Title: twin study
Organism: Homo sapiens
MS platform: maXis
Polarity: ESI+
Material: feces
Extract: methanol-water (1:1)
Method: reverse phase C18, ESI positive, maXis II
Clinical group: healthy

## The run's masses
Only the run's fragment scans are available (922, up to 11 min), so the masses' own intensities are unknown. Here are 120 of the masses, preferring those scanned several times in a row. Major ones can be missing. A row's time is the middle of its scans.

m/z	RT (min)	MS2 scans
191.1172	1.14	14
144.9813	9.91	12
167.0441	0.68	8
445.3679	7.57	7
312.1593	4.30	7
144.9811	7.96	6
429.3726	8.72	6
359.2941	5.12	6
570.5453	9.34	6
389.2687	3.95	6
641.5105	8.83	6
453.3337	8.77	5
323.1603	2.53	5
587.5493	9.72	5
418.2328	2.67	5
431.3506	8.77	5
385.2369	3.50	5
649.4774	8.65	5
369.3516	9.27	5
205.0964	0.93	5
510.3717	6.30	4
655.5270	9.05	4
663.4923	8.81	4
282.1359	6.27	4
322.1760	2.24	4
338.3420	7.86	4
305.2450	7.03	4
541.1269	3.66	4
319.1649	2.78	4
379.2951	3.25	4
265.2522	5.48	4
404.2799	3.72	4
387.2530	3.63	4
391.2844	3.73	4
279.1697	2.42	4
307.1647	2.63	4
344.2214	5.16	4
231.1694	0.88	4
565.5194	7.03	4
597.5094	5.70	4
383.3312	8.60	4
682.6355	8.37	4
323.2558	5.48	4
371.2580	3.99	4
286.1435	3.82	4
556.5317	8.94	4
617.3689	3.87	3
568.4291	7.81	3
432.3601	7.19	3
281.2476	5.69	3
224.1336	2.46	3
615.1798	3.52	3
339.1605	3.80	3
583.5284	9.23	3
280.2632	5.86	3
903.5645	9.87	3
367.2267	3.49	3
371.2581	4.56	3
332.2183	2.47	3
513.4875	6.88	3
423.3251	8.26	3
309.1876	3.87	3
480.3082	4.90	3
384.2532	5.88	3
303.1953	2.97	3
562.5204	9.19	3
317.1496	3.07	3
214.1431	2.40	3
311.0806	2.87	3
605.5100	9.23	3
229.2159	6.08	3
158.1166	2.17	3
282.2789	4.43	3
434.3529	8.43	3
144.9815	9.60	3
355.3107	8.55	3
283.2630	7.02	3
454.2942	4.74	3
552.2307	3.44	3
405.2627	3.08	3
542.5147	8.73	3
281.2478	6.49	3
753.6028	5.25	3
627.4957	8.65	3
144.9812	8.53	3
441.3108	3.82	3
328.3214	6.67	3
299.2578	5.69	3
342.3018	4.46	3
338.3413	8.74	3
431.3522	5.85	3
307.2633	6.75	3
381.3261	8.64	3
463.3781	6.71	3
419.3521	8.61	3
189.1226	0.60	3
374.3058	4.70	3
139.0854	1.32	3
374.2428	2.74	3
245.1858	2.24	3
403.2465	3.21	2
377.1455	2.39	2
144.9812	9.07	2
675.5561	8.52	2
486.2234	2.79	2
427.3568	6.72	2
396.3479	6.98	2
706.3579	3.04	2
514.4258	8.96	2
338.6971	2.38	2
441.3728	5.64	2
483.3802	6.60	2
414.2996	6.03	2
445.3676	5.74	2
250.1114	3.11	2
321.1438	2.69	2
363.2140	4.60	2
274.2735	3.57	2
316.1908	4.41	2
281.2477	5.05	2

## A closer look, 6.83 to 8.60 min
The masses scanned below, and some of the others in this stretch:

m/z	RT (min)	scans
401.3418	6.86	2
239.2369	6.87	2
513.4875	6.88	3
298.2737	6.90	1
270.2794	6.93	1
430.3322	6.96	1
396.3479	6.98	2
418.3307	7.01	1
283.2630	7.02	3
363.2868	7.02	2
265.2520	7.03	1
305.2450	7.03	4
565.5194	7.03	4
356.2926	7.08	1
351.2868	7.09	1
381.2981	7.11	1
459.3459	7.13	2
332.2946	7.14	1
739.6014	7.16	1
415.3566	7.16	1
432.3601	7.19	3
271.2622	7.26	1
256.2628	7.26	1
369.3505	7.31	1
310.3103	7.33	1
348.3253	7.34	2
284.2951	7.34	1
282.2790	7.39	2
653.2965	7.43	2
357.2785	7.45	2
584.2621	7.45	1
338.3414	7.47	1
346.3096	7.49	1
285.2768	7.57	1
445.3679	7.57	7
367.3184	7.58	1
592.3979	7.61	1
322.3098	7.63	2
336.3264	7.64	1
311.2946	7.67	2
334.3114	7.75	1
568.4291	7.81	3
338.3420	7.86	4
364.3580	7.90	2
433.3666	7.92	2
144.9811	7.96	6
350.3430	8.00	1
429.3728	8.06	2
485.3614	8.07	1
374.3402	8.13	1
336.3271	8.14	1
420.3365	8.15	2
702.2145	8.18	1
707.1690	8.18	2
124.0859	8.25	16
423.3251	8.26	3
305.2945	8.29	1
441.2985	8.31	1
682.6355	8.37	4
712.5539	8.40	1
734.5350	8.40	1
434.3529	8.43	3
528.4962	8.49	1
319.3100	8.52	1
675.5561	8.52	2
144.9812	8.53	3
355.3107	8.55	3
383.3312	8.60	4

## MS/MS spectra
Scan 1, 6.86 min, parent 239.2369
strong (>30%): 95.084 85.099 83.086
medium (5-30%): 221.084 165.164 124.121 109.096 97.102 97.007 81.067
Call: Ion formula C16H31O+; adduct and structure open. A better scan would help confirm this. Much of the strong signal is not assigned to this ion.

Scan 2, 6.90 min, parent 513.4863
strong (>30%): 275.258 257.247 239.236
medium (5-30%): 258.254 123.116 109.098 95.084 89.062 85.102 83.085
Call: Ion formula C32H65O4+; adduct and structure open.
Fragment ions:
- 83.085 = C6H11+
- 85.102 = C6H13+
- 95.084 = C7H11+
- 123.116 = C9H15+
- 239.236 = C16H31O+
- 257.247 = C16H33O2+
- 275.258 = C16H35O3+

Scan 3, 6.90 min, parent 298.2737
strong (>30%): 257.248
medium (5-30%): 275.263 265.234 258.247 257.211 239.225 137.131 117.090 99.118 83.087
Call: Ion formula probably C18H36NO2+.
Fragment ions:
- 117.090 = C6H13O2+
- 137.131 = C10H17+
- 257.248 = C16H33O2+ loss of C2H3N

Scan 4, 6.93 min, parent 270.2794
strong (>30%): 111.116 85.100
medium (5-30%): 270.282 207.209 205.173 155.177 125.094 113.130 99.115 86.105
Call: Ion formula probably C17H36NO+. A better scan would help confirm this. Much of the strong signal is not assigned to this ion.

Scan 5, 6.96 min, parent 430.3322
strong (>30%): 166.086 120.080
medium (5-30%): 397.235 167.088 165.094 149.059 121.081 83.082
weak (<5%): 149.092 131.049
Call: Ion C27H44NO3+, likely [M+H]+ of C27H43NO3; structure open. Class: Carboxylic acids and derivatives.
Fragment ions:
- 120.080 = C8H10N+
- 131.049 = C9H7O+
- 149.059 = C9H9O2+
- 166.086 = C9H12NO2+

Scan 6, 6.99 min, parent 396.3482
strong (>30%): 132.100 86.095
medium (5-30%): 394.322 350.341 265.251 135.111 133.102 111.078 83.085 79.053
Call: Ion formula C24H46NO3+; adduct and structure open. A better scan would help confirm this. Much of the strong signal is not assigned to this ion.

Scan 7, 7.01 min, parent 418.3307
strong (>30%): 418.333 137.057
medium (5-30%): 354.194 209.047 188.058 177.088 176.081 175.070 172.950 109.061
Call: Ion formula probably C26H44NO3+. A better scan would help confirm this. Much of the strong signal is not assigned to this ion.

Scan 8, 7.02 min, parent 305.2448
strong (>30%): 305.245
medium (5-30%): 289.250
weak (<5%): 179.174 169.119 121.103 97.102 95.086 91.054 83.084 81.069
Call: Ion formula C18H34NaO2+; adduct and structure open. Another ion of the same compound would help confirm this.

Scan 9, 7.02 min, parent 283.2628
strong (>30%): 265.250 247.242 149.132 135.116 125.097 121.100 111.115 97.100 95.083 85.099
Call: Ion formula C18H35O2+; adduct and structure open. A better scan would help confirm this. Much of the strong signal is not assigned to this ion.

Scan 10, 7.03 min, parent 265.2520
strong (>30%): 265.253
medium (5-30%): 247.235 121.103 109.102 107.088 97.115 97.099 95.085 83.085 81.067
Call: Ion formula C18H33O+; adduct and structure open. May be an in-source fragment.

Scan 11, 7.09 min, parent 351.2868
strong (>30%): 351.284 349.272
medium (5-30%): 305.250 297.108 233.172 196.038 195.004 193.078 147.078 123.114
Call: Candidate ion formulas, none certain: C22H39O3+, score 0.11. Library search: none.

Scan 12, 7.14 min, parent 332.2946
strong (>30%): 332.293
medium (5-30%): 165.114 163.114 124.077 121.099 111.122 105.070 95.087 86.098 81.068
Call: Ion formula probably C22H38NO+. A better scan would help confirm this.

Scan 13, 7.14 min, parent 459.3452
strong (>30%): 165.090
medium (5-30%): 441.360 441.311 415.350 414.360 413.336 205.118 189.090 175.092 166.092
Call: Ion C29H47O4+, likely [M+H]+ of C29H46O4; structure open. Class: Prenol lipids.
Fragment ions:
- 165.090 = C10H13O2+
- 189.090 = C12H13O2+

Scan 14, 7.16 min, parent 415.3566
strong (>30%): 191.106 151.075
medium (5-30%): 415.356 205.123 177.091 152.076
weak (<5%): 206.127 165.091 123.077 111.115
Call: Ion formula probably C28H47O2+. Class: Prenol lipids.
Ranked candidates for C28H46O2 [M+H]+:
- CC(C)=CCCC(C)CCCC(C)CCCC1(C)CCc2cc(O)c(C)c(C)c2O1, p=0.28
- CC(C)=CCCC(C)CCCC(C)CCCC1(C)CCc2c(C)c(O)cc(C)c2O1, p=0.13
- none of these, p=0.59
Fragment ions:
- 151.075 = C9H11O2+
- 177.091 = C11H13O2+
- 191.106 = C12H15O2+
- 205.123 = C13H17O2+
- 415.356 = precursor

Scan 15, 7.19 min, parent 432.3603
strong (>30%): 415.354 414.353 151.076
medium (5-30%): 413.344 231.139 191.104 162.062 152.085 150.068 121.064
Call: Small ions: 151.076 C9H11O2+. Formula: undetermined. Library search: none.

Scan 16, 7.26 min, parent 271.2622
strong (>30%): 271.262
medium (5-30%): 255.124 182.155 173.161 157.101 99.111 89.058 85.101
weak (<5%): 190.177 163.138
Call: Ion formula probably C17H35O2+.

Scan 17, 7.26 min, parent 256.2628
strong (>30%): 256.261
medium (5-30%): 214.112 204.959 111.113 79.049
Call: Ion formula probably C16H34NO+.

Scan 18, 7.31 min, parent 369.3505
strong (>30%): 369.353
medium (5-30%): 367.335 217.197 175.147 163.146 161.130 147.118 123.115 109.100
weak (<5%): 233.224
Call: Ion formula C27H45+; adduct and structure open. A better scan would help confirm this.

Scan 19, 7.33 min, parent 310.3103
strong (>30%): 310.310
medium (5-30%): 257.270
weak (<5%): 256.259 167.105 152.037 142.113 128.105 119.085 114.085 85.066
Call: Ion C20H40NO+, likely [M+H]+ of C20H39NO; structure open.

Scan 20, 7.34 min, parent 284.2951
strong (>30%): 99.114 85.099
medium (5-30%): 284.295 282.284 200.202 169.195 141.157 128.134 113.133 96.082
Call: Ion formula probably C18H38NO+. A better scan would help confirm this. Much of the strong signal is not assigned to this ion.

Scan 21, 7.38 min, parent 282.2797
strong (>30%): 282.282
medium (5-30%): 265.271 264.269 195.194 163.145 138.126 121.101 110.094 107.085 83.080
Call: Precursor loses H2O to 264.269. Candidate ion formulas, none certain: C18H36NO+, score 0.35. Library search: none.

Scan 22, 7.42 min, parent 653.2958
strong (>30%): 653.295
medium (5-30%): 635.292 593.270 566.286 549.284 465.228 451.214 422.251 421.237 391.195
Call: Ion formula probably C37H41N4O7+.
Fragment ions:
- 391.195 = C19H27N4O5+
- 451.214 = C21H31N4O7+
- 593.270 = C35H37N4O5+ loss of C2H4O2
- 653.295 = precursor

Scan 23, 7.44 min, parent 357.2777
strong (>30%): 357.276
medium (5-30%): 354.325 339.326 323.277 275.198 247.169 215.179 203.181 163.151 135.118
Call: Ion formula C24H37O2+; adduct and structure open.

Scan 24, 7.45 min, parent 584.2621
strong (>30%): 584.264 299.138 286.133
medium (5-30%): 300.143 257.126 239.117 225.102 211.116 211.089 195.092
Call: Ion formula probably C30H39ClN5O5+. A better scan would help confirm this.
Fragment ions:
- 195.092 = C12H16Cl+
- 211.089 = C12H16ClO+
- 225.102 = C14H13N2O+
- 239.117 = C15H15N2O+
- 584.264 = precursor

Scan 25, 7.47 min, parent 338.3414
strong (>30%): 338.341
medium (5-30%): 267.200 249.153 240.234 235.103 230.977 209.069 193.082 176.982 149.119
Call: Ion formula probably C22H44NO+. A better scan would help confirm this.

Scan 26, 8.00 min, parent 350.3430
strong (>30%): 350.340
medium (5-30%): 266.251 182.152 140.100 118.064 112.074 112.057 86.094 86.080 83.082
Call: Ion formula probably C23H44NO+. A better scan would help confirm this.

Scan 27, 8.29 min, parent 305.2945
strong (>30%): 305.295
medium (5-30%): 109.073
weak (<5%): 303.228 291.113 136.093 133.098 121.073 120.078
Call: Ion formula probably C20H37N2+. A better scan would help confirm this.

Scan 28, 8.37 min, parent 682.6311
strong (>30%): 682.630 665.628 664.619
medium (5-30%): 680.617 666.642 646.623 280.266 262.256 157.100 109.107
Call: Ion formula probably C42H84NO5+. Class: Sphingolipids.
Fragment ions:
- 157.100 = C12H13+
- 664.619 = C42H82NO4+ loss of H2O
- 682.630 = precursor

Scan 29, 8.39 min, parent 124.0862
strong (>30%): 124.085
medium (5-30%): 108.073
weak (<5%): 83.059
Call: Ion formula C6H10N3+; adduct and structure open. A better scan would help confirm this.

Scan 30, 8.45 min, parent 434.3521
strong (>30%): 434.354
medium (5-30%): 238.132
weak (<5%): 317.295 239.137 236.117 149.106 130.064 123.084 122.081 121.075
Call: Small ions: 149.106 C9H13N2+, 130.064 C9H8N+, 122.081 C4H12NO3+, 121.075 C7H9N2+. Formula: undetermined. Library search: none.

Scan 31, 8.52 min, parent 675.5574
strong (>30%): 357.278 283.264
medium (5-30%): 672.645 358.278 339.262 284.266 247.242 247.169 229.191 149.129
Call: Ion formula probably C42H75O6+. A better scan would help confirm this.
Fragment ions:
- 247.169 = C16H23O2+
- 247.242 = C18H31+
- 357.278 = C24H37O2+

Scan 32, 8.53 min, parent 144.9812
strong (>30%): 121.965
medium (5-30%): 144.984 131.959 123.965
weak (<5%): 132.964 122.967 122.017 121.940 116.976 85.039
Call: Reads as inorganic or metal-containing ion.

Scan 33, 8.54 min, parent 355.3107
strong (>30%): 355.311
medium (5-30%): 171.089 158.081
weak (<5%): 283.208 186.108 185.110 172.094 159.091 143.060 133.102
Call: Ion formula probably C24H39N2+.

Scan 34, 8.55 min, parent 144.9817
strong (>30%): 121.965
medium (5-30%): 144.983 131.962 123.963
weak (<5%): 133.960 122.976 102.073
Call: Reads as inorganic or metal-containing ion.

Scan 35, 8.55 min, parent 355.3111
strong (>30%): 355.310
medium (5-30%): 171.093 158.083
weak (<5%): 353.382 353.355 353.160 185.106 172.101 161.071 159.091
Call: Ion formula probably C24H39N2+.

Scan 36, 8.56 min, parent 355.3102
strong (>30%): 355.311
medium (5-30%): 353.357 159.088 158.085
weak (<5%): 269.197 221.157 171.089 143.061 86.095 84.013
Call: Ion formula probably C24H39N2+. A better scan would help confirm this.

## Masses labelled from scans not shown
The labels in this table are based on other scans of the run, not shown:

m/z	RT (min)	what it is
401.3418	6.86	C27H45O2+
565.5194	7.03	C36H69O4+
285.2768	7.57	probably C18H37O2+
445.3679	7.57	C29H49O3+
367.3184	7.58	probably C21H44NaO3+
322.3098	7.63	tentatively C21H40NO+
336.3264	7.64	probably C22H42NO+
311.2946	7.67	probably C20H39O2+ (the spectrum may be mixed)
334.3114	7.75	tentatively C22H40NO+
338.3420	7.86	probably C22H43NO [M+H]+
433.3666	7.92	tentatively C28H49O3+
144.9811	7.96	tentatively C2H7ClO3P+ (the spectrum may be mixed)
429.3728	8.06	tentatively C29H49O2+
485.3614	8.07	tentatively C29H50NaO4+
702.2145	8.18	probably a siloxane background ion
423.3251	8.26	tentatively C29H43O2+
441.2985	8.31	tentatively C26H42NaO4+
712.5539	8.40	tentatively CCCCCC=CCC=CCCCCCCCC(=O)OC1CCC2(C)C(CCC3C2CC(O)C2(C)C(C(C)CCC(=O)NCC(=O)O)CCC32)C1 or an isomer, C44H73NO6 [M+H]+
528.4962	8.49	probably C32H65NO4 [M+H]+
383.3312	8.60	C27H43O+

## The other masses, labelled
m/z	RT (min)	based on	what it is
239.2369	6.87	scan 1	probably C16H31O+ (the spectrum may be mixed)
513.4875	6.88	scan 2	C32H65O4+
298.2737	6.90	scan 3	tentatively C18H36NO2+
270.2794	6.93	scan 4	tentatively C17H36NO+ (the spectrum may be mixed)
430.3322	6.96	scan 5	probably C27H43NO3 [M+H]+
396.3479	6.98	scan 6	probably C24H46NO3+ (the spectrum may be mixed)
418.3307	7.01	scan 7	tentatively C26H44NO3+ (the spectrum may be mixed)
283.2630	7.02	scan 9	probably C18H35O2+ (the spectrum may be mixed)
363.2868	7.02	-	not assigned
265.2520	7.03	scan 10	probably C18H33O+
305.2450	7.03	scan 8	probably C18H34NaO2+
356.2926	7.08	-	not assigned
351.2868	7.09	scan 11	not assigned
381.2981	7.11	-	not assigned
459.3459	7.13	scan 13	probably C29H46O4 [M+H]+
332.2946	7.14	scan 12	tentatively C22H38NO+
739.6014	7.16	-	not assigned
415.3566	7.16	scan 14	tentatively C28H47O2+
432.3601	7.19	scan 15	not assigned
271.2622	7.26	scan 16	tentatively C17H35O2+
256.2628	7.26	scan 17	tentatively C16H34NO+
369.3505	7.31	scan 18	probably C27H45+
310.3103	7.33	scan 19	probably C20H39NO [M+H]+
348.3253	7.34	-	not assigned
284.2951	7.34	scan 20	tentatively C18H38NO+ (the spectrum may be mixed)
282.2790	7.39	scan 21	not assigned
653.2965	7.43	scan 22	tentatively C37H41N4O7+
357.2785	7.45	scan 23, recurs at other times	probably C24H37O2+ (perhaps background, or a peak's tail)
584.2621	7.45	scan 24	tentatively C30H39ClN5O5+
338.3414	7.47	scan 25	tentatively C22H44NO+
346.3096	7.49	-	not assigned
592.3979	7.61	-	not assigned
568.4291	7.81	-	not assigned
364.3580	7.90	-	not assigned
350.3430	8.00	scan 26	tentatively C23H44NO+
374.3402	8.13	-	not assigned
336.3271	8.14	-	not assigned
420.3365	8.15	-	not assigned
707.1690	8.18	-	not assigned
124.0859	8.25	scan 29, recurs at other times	probably C6H10N3+ (perhaps background, or a peak's tail)
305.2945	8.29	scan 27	tentatively C20H37N2+
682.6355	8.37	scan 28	tentatively C42H84NO5+
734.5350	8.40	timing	probably [M+Na]+ of the molecule that gives 712.5539 (C44H73NO6)
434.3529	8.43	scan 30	not assigned
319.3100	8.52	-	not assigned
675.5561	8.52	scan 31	tentatively C42H75O6+
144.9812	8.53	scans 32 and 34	probably an inorganic or metal-containing ion
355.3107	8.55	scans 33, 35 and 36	tentatively C24H39N2+

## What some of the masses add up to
- At 8.40 min, 2 masses probably come from one molecule, tentatively CCCCCC=CCC=CCCCCCCCC(=O)OC1CCC2(C)C(CCC3C2CC(O)C2(C)C(C(C)CCC(=O)NCC(=O)O)CCC32)C1 or an isomer (C44H73NO6): 712.5539 [M+H]+ and 734.5350 [M+Na]+.